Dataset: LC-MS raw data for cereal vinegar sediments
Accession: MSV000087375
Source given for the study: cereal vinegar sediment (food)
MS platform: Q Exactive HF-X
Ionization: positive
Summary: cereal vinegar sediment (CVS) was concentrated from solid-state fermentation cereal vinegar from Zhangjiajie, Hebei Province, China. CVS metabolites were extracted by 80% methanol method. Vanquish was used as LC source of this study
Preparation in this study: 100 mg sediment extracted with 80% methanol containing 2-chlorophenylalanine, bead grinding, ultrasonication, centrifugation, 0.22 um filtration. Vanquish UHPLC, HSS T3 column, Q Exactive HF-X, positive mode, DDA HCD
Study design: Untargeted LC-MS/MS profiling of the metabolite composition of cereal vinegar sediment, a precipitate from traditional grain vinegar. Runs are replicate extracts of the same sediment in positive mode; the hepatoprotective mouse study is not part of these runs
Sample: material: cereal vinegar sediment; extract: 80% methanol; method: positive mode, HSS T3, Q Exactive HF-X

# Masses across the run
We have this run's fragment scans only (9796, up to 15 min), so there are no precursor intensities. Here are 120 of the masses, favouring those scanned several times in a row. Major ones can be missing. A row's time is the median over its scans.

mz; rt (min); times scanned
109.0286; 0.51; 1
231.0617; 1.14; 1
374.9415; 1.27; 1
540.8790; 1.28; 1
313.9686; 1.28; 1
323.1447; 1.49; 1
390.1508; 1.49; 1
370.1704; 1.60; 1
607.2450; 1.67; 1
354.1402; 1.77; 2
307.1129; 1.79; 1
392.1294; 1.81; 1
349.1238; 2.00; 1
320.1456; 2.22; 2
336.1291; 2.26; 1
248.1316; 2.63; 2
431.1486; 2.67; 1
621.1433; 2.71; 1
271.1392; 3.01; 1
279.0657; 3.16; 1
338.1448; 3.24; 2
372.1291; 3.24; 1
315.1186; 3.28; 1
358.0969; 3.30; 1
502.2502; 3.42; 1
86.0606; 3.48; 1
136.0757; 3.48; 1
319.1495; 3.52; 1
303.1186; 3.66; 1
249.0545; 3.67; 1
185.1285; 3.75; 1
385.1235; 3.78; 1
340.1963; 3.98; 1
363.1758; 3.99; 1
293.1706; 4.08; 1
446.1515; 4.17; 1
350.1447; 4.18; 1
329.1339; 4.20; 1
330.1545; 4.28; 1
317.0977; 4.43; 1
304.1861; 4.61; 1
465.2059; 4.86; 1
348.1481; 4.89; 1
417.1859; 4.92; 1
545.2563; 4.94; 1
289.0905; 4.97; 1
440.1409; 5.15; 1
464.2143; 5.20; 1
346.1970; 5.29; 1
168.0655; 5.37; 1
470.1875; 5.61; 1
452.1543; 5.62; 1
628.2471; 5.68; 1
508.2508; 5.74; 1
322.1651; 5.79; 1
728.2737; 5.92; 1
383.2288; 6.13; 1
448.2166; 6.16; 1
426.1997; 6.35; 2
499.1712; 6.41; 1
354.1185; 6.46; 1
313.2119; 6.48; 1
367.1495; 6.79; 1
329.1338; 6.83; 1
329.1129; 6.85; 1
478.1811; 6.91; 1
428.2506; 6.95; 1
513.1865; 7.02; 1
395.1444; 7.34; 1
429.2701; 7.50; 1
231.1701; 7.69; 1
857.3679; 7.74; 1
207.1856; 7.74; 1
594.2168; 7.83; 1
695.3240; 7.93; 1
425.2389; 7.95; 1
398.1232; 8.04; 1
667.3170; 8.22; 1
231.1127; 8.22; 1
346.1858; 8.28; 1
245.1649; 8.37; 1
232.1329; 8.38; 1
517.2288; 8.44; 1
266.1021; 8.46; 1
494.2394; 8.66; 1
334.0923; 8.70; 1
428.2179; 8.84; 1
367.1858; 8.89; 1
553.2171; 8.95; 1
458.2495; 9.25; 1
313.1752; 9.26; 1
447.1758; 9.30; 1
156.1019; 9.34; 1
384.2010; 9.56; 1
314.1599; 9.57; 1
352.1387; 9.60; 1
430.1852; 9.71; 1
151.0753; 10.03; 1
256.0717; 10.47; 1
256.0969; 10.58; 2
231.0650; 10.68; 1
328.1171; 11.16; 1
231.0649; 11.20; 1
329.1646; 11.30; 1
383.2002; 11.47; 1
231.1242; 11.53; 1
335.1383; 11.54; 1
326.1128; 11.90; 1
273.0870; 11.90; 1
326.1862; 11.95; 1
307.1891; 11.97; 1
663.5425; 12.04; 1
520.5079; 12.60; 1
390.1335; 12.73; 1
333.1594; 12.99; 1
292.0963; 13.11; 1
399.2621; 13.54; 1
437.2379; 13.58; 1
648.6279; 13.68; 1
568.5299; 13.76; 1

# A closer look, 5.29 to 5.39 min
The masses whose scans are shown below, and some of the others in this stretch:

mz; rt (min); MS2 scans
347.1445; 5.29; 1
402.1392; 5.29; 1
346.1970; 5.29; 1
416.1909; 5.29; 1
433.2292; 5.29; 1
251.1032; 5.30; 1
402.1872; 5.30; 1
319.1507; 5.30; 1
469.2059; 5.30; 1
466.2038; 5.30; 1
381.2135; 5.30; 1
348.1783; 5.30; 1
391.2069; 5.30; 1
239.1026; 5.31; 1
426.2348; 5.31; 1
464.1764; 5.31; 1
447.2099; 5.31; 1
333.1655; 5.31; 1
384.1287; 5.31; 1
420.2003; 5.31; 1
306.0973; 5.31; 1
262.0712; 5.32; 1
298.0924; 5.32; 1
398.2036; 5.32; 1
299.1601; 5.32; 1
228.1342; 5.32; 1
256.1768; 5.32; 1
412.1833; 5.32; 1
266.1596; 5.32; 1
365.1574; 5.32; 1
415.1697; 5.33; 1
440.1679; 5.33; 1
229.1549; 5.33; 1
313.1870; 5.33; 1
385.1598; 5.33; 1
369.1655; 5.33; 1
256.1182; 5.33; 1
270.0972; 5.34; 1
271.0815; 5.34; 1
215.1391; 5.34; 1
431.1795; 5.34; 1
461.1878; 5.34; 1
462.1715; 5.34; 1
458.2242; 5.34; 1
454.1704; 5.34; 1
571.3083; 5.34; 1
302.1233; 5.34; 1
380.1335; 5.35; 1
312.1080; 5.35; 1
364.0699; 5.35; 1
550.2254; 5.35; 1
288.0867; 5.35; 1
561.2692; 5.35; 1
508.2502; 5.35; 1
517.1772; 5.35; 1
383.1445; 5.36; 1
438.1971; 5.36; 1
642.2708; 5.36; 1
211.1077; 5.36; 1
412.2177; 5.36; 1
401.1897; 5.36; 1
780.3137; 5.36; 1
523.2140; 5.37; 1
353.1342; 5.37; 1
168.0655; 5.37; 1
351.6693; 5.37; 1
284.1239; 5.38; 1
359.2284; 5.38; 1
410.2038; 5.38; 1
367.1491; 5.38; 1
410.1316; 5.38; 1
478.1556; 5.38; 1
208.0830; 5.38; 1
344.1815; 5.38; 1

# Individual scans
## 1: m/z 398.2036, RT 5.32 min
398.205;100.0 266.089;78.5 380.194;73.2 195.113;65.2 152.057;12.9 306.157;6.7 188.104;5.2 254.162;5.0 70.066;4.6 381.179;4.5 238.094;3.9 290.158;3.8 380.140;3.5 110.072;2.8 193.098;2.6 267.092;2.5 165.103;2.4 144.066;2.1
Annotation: Tentative composition C17H28N5O6+. This spectrum alone may not be enough to confirm it.
Peak formulas, by exact mass:
  398.205: C17H28N5O6+ precursor
  381.179: C17H25N4O6+
  380.194: C17H26N5O5+
  306.157: C14H20N5O3+
  266.089: C10H12N5O4+
  254.162: C11H20N5O2+
  238.094: C9H12N5O3+
  195.113: C10H15N2O2+
  188.104: C7H14N3O3+
  152.057: C5H6N5O+
  70.066: C4H8N+

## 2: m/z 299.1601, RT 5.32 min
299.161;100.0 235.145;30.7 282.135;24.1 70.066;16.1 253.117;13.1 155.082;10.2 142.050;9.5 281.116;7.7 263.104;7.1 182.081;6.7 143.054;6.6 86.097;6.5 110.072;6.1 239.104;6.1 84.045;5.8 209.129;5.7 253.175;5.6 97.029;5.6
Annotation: Tentative composition C14H23N2O5+.
Peak formulas, by exact mass:
  299.161: C14H23N2O5+ precursor
  282.135: C14H20NO5+
  239.104: C11H15N2O4+
  235.145: C13H19N2O2+
  209.129: C11H17N2O2+
  182.081: C9H12NO3+
  155.082: C7H11N2O2+
  142.050: C6H8NO3+
  97.029: C5H5O2+
  86.097: C5H12N+
  84.045: C4H6NO+
  70.066: C4H8N+

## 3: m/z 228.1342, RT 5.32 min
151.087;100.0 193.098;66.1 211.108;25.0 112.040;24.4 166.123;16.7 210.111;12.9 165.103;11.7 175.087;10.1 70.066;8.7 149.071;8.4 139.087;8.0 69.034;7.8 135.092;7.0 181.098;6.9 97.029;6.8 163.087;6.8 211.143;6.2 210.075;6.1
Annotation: Tentative composition C10H18N3O3+.
Peak formulas, by exact mass:
  211.108: C10H15N2O3+
  193.098: C10H13N2O2+
  181.098: C9H13N2O2+
  175.087: C10H11N2O+
  165.103: C9H13N2O+
  163.087: C9H11N2O+
  151.087: C8H11N2O+
  149.071: C8H9N2O+
  139.087: C7H11N2O+
  135.092: C8H11N2+
  112.040: C5H6NO2+
  97.029: C5H5O2+
  70.066: C4H8N+
  69.034: C4H5O+

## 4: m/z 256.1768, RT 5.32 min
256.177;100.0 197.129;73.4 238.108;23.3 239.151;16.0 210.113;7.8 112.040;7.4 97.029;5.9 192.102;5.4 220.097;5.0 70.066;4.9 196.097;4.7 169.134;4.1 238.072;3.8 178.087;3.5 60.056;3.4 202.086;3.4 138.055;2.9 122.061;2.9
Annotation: Likely formula C11H21N5O2 ([M+H]+, ion C11H22N5O2+). Likely class: Carboxylic acids and derivatives.
Peak formulas, by exact mass:
  256.177: C11H22N5O2+ precursor
  239.151: C11H19N4O2+
  210.113: C9H14N4O2+•
  197.129: C10H17N2O2+
  169.134: C9H17N2O+
  112.040: C5H6NO2+
  97.029: C5H5O2+
  70.066: C4H8N+

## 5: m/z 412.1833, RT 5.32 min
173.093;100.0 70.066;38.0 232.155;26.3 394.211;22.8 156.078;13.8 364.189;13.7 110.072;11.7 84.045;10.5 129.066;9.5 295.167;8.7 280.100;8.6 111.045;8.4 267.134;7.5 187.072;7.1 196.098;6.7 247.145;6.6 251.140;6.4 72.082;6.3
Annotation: Small ions: 173.093 C7H13N2O3+, 156.078 C6H10N3O2+, 129.066 C5H9N2O2+, 111.045 C6H7O2+, 110.072 C5H8N3+, 84.045 C4H6NO+, 72.082 C4H10N+, 70.066 C4H8N+. Often a marker: 70.066 (proline immonium); isomers are possible.

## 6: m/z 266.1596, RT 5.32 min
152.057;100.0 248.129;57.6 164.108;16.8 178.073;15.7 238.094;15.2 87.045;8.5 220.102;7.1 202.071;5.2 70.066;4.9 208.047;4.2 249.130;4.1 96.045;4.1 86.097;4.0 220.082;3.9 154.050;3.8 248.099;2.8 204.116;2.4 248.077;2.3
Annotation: Tentative composition C11H24NO6+. This spectrum alone may not be enough to confirm it.

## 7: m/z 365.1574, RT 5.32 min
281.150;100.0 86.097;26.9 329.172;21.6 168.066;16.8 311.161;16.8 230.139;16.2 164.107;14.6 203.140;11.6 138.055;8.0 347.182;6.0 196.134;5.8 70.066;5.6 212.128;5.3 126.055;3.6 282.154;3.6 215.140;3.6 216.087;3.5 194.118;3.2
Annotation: Small ions: 168.066 C8H10NO3+, 164.107 C10H14NO+, 138.055 C7H8NO2+, 86.097 C5H12N+, 70.066 C4H8N+. Often a marker: 86.097 (leucine or isoleucine immonium); isomers are possible.

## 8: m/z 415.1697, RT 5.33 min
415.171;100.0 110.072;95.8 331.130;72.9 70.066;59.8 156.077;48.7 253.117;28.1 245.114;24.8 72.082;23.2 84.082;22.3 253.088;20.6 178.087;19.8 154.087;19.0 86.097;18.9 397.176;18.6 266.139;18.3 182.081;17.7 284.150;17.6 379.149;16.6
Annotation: Tentative composition C18H27N2O9+. Another ion of the same compound would help confirm this.
Peak formulas, by exact mass:
  415.171: C18H27N2O9+ precursor
  331.130: C17H19N2O5+
  284.150: C14H22NO5+
  266.139: C14H20NO4+
  253.088: C16H13O3+
  245.114: C10H17N2O5+
  182.081: C9H12NO3+
  178.087: C10H12NO2+
  154.087: C8H12NO2+
  86.097: C5H12N+
  84.082: C5H10N+
  72.082: C4H10N+
  70.066: C4H8N+

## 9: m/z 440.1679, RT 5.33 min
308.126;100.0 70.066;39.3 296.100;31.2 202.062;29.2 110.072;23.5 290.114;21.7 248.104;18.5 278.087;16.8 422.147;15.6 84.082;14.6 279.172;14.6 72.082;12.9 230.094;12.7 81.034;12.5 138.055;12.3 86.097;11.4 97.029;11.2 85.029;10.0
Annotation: Small ions: 110.072 C5H8N3+, 97.029 C5H5O2+, 86.097 C5H12N+, 85.029 C4H5O2+, 84.082 C5H10N+, 81.034 C5H5O+, 72.082 C4H10N+, 70.066 C4H8N+. Often a marker: 110.072 (histidine immonium), 70.066 (proline immonium); isomers are possible.

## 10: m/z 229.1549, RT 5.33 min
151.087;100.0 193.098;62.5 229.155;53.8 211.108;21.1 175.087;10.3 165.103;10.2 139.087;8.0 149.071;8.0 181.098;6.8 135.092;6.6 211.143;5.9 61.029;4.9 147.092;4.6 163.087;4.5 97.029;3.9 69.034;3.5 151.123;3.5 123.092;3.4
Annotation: Likely formula C11H20N2O3 ([M+H]+, ion C11H21N2O3+). This scan alone may not settle the call.
Peak formulas, by exact mass:
  229.155: C11H21N2O3+ precursor
  181.098: C9H13N2O2+
  165.103: C9H13N2O+
  163.087: C9H11N2O+
  151.087: C8H11N2O+
  149.071: C8H9N2O+
  147.092: C9H11N2+
  139.087: C7H11N2O+
  135.092: C8H11N2+
  61.029: C2H5O2+

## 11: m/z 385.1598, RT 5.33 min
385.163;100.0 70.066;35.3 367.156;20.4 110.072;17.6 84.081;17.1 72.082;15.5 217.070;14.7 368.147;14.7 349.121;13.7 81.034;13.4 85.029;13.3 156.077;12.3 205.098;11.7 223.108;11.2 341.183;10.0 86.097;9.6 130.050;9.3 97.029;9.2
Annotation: Precursor loses C6H10O5 to 223.108, C6H12O6 to 205.098. Small ions: 156.077 C6H10N3O2+, 130.050 C5H8NO3+, 110.072 C5H8N3+, 97.029 C5H5O2+, 86.097 C5H12N+, 85.029 C4H5O2+, 84.081 C5H10N+, 81.034 C5H5O+, 72.082 C4H10N+, 70.066 C4H8N+. Often a marker: 110.072 (histidine immonium), 86.097 (leucine or isoleucine immonium), 84.081 (lysine or pipecolate immonium); isomers are possible.

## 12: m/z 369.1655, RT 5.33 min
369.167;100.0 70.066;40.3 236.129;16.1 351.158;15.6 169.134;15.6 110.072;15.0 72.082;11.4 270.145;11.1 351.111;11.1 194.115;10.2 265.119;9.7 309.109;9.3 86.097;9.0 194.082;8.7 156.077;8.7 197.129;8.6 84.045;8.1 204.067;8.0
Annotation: Tentative composition C17H25N2O7+. This spectrum alone may not be enough to confirm it.
Peak formulas, by exact mass:
  369.167: C17H25N2O7+ precursor
  309.109: C14H17N2O6+
  265.119: C13H17N2O4+
  236.129: C13H18NO3+
  204.067: C11H10NO3+
  197.129: C10H17N2O2+
  194.082: C10H12NO3+
  169.134: C9H17N2O+
  86.097: C5H12N+
  84.045: C4H6NO+
  72.082: C4H10N+
  70.066: C4H8N+

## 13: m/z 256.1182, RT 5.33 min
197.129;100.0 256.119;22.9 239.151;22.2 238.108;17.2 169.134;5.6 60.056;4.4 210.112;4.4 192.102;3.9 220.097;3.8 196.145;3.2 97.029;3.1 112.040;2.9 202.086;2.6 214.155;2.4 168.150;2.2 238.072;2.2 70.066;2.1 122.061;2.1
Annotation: Tentative composition C12H18NO5+.

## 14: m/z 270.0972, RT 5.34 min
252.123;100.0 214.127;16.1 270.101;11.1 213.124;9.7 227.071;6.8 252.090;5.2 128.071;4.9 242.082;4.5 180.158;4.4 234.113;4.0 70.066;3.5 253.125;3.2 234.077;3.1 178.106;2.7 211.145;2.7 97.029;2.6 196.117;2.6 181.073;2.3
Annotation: Tentative composition C12H16NO6+. Another ion of the same compound would help confirm this.

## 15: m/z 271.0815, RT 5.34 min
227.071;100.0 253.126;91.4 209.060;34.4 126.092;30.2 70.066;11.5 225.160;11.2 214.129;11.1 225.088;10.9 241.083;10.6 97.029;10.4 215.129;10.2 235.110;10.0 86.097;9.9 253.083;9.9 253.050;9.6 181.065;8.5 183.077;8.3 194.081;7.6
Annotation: Small ions: 97.029 C5H5O2+, 70.066 C4H8N+.

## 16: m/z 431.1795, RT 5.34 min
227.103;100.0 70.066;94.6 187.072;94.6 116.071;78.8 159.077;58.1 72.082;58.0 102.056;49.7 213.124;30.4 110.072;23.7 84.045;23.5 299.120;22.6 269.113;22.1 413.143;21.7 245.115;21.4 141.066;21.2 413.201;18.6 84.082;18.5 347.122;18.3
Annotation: Small ions: 159.077 C6H11N2O3+, 141.066 C6H9N2O2+, 116.071 C5H10NO2+, 110.072 C5H8N3+, 102.056 C4H8NO2+, 84.082 C5H10N+, 84.045 C4H6NO+, 72.082 C4H10N+, 70.066 C4H8N+. Often a marker: 110.072 (histidine immonium), 84.082 (lysine or pipecolate immonium), 84.045 (glutamate or glutamine fragment); isomers are possible.

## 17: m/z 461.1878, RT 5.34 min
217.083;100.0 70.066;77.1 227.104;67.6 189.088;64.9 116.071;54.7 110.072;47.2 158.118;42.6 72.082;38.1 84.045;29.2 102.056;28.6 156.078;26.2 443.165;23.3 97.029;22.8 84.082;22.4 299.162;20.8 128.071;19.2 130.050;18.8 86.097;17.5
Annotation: Small ions: 158.118 C8H16NO2+, 156.078 C6H10N3O2+, 130.050 C5H8NO3+, 128.071 C6H10NO2+, 116.071 C5H10NO2+, 110.072 C5H8N3+, 102.056 C4H8NO2+, 97.029 C5H5O2+, 86.097 C5H12N+, 84.082 C5H10N+, 84.045 C4H6NO+, 72.082 C4H10N+, 70.066 C4H8N+. Often a marker: 110.072 (histidine immonium), 86.097 (leucine or isoleucine immonium), 84.082 (lysine or pipecolate immonium); isomers are possible. Ranked ion formulas (unconfirmed): C18H29N4O10+, score 0.37.

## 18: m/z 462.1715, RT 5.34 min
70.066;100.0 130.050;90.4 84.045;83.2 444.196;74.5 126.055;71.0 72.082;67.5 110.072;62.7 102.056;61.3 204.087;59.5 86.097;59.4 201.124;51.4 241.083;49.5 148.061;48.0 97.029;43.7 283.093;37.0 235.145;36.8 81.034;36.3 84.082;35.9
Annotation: Ranked ion formulas (unconfirmed): C18H28N3O11+, score 0.62. If right, neutral C18H27N3O11, [M+H]+. Under C18H28N3O11+: fragments: 283.093 C12H15N2O6+, 241.083 C10H13N2O5+, 235.145 C13H19N2O2+, 204.087 C8H14NO5+, 201.124 C9H17N2O3+, 148.061 C5H10NO4+, 130.050 C5H8NO3+, 126.055 C6H8NO2+, 110.072 C5H8N3+, 102.056 C4H8NO2+, 97.029 C5H5O2+, 86.097 C5H12N+, 84.082 C5H10N+, 84.045 C4H6NO+, 81.034 C5H5O+, 72.082 C4H10N+, 70.066 C4H8N+.

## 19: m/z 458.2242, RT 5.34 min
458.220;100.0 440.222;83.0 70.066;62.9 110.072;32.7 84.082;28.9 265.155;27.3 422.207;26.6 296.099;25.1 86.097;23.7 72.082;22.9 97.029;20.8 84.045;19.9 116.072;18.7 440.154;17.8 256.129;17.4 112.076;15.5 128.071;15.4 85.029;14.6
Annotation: Small ions: 116.072 C5H10NO2+, 110.072 C5H8N3+, 97.029 C5H5O2+, 86.097 C5H12N+, 85.029 C4H5O2+, 84.082 C5H10N+, 84.045 C4H6NO+, 72.082 C4H10N+, 70.066 C4H8N+. Often a marker: 110.072 (histidine immonium), 86.097 (leucine or isoleucine immonium), 84.082 (lysine or pipecolate immonium); isomers are possible.

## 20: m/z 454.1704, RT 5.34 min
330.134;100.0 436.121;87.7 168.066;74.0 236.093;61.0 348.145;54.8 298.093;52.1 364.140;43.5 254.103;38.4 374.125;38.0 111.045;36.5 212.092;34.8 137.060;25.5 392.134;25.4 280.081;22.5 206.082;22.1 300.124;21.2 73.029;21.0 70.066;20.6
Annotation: Tentative composition C21H28NO10+.
Peak formulas, by exact mass:
  374.125: C19H20NO7+
  364.140: C18H22NO7+
  348.145: C18H22NO6+
  330.134: C18H20NO5+
  300.124: C17H18NO4+
  298.093: C13H16NO7+
  254.103: C12H16NO5+
  236.093: C12H14NO4+
  212.092: C10H14NO4+
  206.082: C11H12NO3+
  168.066: C8H10NO3+
  137.060: C8H9O2+
  111.045: C6H7O2+
  73.029: C3H5O2+
  70.066: C4H8N+

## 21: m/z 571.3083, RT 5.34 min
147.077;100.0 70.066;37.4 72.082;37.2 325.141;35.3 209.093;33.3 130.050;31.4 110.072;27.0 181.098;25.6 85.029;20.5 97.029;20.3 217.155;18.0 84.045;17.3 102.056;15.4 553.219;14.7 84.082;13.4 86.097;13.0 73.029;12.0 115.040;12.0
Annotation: Small ions: 147.077 C5H11N2O3+, 130.050 C5H8NO3+, 115.040 C5H7O3+, 110.072 C5H8N3+, 102.056 C4H8NO2+, 97.029 C5H5O2+, 86.097 C5H12N+, 85.029 C4H5O2+, 84.082 C5H10N+, 84.045 C4H6NO+, 73.029 C3H5O2+, 72.082 C4H10N+, 70.066 C4H8N+. Often a marker: 110.072 (histidine immonium), 84.045 (glutamate or glutamine fragment), 70.066 (proline immonium); isomers are possible. Ranked ion formulas (unconfirmed): C25H43N6O9+, score 0.18.

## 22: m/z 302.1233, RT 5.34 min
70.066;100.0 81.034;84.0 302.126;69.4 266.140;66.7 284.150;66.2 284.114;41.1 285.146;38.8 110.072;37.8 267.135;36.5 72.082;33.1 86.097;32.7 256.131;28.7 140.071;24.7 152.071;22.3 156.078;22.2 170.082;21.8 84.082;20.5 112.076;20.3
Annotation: Precursor loses H2O to 284.114, C5H8O4 to 170.082, C6H10O5 to 140.071. Small ions: 170.082 C8H12NO3+, 156.078 C6H10N3O2+, 152.071 C8H10NO2+, 140.071 C7H10NO2+, 112.076 C6H10NO+, 110.072 C5H8N3+, 86.097 C5H12N+, 84.082 C5H10N+, 81.034 C5H5O+, 72.082 C4H10N+, 70.066 C4H8N+. Often a marker: 110.072 (histidine immonium), 86.097 (leucine or isoleucine immonium), 84.082 (lysine or pipecolate immonium); isomers are possible.

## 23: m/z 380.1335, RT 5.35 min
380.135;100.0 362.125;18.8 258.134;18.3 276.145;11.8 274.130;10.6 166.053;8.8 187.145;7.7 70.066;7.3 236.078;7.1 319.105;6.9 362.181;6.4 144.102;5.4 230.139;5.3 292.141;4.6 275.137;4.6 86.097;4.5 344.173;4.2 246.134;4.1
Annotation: The ion is best explained as C18H22NO8+.
Peak formulas, by exact mass:
  380.135: C18H22NO8+ precursor
  362.125: C18H20NO7+
  319.105: C16H17NO6+•
  236.078: C8H14NO7+
  144.102: C7H14NO2+
  86.097: C5H12N+
  70.066: C4H8N+

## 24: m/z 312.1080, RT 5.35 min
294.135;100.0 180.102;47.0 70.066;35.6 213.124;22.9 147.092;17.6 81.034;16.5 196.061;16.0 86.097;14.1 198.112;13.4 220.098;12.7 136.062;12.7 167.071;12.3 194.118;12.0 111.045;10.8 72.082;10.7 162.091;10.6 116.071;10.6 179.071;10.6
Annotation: Tentative composition C14H18NO7+. Another ion of the same compound would help confirm this.
Peak formulas, by exact mass:
  220.098: C12H14NO3+
  196.061: C9H10NO4+
  194.118: C11H16NO2+
  180.102: C10H14NO2+
  179.071: C10H11O3+
  167.071: C9H11O3+
  162.091: C10H12NO+
  116.071: C5H10NO2+
  111.045: C6H7O2+
  86.097: C5H12N+
  81.034: C5H5O+
  72.082: C4H10N+
  70.066: C4H8N+

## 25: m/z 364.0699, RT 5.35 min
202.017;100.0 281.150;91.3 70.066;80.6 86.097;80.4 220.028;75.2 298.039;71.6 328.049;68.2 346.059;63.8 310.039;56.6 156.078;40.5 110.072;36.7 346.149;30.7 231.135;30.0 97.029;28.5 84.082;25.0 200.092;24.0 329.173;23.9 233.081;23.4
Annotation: Precursor loses 3 H2O to 310.039, C6H10O5 to 202.017. Small ions: 156.078 C6H10N3O2+, 110.072 C5H8N3+, 97.029 C5H5O2+, 86.097 C5H12N+, 84.082 C5H10N+, 70.066 C4H8N+. Often a marker: 110.072 (histidine immonium), 86.097 (leucine or isoleucine immonium), 84.082 (lysine or pipecolate immonium); isomers are possible.

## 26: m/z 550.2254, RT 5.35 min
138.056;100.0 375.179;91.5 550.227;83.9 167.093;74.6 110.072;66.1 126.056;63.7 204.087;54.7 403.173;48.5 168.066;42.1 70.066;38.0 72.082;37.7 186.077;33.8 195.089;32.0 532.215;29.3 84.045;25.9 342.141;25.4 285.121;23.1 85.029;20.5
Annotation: Small ions: 168.066 C8H10NO3+, 167.093 C7H11N4O+, 138.056 C7H8NO2+, 126.056 C6H8NO2+, 110.072 C5H8N3+, 85.029 C4H5O2+, 84.045 C4H6NO+, 72.082 C4H10N+, 70.066 C4H8N+. Often a marker: 110.072 (histidine immonium), 84.045 (glutamate or glutamine fragment), 70.066 (proline immonium); isomers are possible.

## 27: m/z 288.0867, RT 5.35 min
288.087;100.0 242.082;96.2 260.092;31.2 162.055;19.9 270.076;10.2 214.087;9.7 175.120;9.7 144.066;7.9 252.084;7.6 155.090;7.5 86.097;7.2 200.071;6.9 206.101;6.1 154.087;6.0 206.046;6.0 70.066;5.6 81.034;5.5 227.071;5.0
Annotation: The ion is C15H14NO5+.
Peak formulas, by exact mass:
  288.087: C15H14NO5+ precursor
  260.092: C14H14NO4+
  242.082: C14H12NO3+
  227.071: C14H11O3+
  214.087: C13H12NO2+
  206.046: C10H8NO4+
  200.071: C12H10NO2+
  162.055: C9H8NO2+
  81.034: C5H5O+
  70.066: C4H8N+

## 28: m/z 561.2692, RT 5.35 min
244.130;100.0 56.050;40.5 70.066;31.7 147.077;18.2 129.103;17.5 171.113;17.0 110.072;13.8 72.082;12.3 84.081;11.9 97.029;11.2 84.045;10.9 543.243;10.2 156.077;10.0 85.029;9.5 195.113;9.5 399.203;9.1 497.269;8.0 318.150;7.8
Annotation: Small ions: 171.113 C8H15N2O2+, 156.077 C6H10N3O2+, 147.077 C5H11N2O3+, 129.103 C6H13N2O+, 110.072 C5H8N3+, 97.029 C5H5O2+, 85.029 C4H5O2+, 84.081 C5H10N+, 84.045 C4H6NO+, 72.082 C4H10N+, 70.066 C4H8N+, 56.050 C3H6N+. Often a marker: 70.066 (proline immonium); isomers are possible.

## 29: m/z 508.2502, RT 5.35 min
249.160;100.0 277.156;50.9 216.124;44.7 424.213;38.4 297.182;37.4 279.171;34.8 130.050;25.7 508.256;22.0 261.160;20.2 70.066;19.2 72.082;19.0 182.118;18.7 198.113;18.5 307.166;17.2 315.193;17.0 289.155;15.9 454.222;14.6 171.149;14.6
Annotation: Small ions: 130.050 C5H8NO3+, 72.082 C4H10N+, 70.066 C4H8N+. Often a marker: 70.066 (proline immonium); isomers are possible.

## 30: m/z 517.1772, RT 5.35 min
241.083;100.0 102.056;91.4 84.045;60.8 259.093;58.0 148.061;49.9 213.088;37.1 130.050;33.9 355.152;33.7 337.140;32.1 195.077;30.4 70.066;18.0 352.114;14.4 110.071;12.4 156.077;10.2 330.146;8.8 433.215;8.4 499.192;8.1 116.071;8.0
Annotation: The ion is C20H29N4O12+.
Peak formulas, by exact mass:
  355.152: C16H23N2O7+
  352.114: C15H18N3O7+
  337.140: C16H21N2O6+
  330.146: C17H20N3O4+
  259.093: C10H15N2O6+
  241.083: C10H13N2O5+
  213.088: C9H13N2O4+
  195.077: C9H11N2O3+
  156.077: C6H10N3O2+
  148.061: C5H10NO4+
  130.050: C5H8NO3+
  116.071: C5H10NO2+
  110.071: C5H8N3+
  102.056: C4H8NO2+
  84.045: C4H6NO+
  70.066: C4H8N+

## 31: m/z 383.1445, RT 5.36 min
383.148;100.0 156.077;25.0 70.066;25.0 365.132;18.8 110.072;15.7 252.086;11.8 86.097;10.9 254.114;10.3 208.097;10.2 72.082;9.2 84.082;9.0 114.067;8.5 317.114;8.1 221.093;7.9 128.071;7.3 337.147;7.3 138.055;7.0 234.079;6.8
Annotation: Precursor loses C6H10O5 to 221.093. Small ions: 156.077 C6H10N3O2+, 138.055 C7H8NO2+, 128.071 C6H10NO2+, 114.067 C4H8N3O+, 110.072 C5H8N3+, 86.097 C5H12N+, 84.082 C5H10N+, 72.082 C4H10N+, 70.066 C4H8N+. Often a marker: 110.072 (histidine immonium), 86.097 (leucine or isoleucine immonium), 84.082 (lysine or pipecolate immonium); isomers are possible.

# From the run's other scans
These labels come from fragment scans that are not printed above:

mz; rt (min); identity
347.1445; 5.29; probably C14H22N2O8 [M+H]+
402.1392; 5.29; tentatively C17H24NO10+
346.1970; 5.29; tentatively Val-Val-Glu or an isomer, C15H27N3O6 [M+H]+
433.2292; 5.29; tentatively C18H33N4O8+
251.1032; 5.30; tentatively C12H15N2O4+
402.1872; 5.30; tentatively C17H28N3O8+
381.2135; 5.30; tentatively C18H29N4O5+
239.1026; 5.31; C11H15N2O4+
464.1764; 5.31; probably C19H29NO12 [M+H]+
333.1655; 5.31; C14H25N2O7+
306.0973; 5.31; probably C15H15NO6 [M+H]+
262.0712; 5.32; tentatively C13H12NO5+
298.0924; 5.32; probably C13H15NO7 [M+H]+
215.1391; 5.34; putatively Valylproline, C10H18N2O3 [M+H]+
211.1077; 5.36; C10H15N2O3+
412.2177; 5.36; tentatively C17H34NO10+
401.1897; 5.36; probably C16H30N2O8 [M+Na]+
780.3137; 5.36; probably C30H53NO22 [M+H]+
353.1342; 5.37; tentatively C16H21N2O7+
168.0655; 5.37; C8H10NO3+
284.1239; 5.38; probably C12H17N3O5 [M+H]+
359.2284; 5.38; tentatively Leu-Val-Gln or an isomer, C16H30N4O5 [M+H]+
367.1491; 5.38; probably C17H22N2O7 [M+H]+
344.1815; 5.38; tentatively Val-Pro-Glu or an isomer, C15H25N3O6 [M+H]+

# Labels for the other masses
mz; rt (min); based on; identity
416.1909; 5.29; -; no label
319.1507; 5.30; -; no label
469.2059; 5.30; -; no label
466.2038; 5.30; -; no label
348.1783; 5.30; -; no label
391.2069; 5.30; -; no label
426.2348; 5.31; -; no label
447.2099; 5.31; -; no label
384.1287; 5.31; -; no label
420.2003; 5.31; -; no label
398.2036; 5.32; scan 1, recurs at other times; tentatively C17H28N5O6+ (perhaps background, or a peak's tail)
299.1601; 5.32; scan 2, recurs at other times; tentatively C14H23N2O5+ (perhaps background, or a peak's tail)
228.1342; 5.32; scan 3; tentatively C10H18N3O3+
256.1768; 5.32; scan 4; probably C11H21N5O2 [M+H]+
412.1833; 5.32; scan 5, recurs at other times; no label (perhaps background, or a peak's tail)
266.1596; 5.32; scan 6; tentatively C11H24NO6+
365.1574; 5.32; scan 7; no label
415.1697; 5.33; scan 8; tentatively C18H27N2O9+
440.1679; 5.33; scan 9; no label
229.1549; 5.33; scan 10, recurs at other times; probably C11H20N2O3 [M+H]+ (perhaps background, or a peak's tail)
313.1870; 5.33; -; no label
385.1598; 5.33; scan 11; no label
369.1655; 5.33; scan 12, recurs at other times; tentatively C17H25N2O7+ (perhaps background, or a peak's tail)
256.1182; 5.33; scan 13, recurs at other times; tentatively C12H18NO5+ (perhaps background, or a peak's tail)
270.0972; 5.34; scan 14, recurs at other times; tentatively C12H16NO6+ (perhaps background, or a peak's tail)
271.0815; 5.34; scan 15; no label
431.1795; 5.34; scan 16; no label
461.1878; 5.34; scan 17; no label
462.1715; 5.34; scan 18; no label
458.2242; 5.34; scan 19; no label
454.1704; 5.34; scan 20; tentatively C21H28NO10+
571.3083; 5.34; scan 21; no label
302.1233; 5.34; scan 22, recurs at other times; no label (perhaps background, or a peak's tail)
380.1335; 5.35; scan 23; C18H22NO8+
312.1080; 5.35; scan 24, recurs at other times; tentatively C14H18NO7+ (perhaps background, or a peak's tail)
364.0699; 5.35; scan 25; no label
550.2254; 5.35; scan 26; no label
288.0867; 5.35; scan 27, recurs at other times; C15H14NO5+ (perhaps background, or a peak's tail)
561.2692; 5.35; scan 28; no label
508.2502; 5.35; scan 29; no label
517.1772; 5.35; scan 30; C20H29N4O12+
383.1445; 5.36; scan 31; no label
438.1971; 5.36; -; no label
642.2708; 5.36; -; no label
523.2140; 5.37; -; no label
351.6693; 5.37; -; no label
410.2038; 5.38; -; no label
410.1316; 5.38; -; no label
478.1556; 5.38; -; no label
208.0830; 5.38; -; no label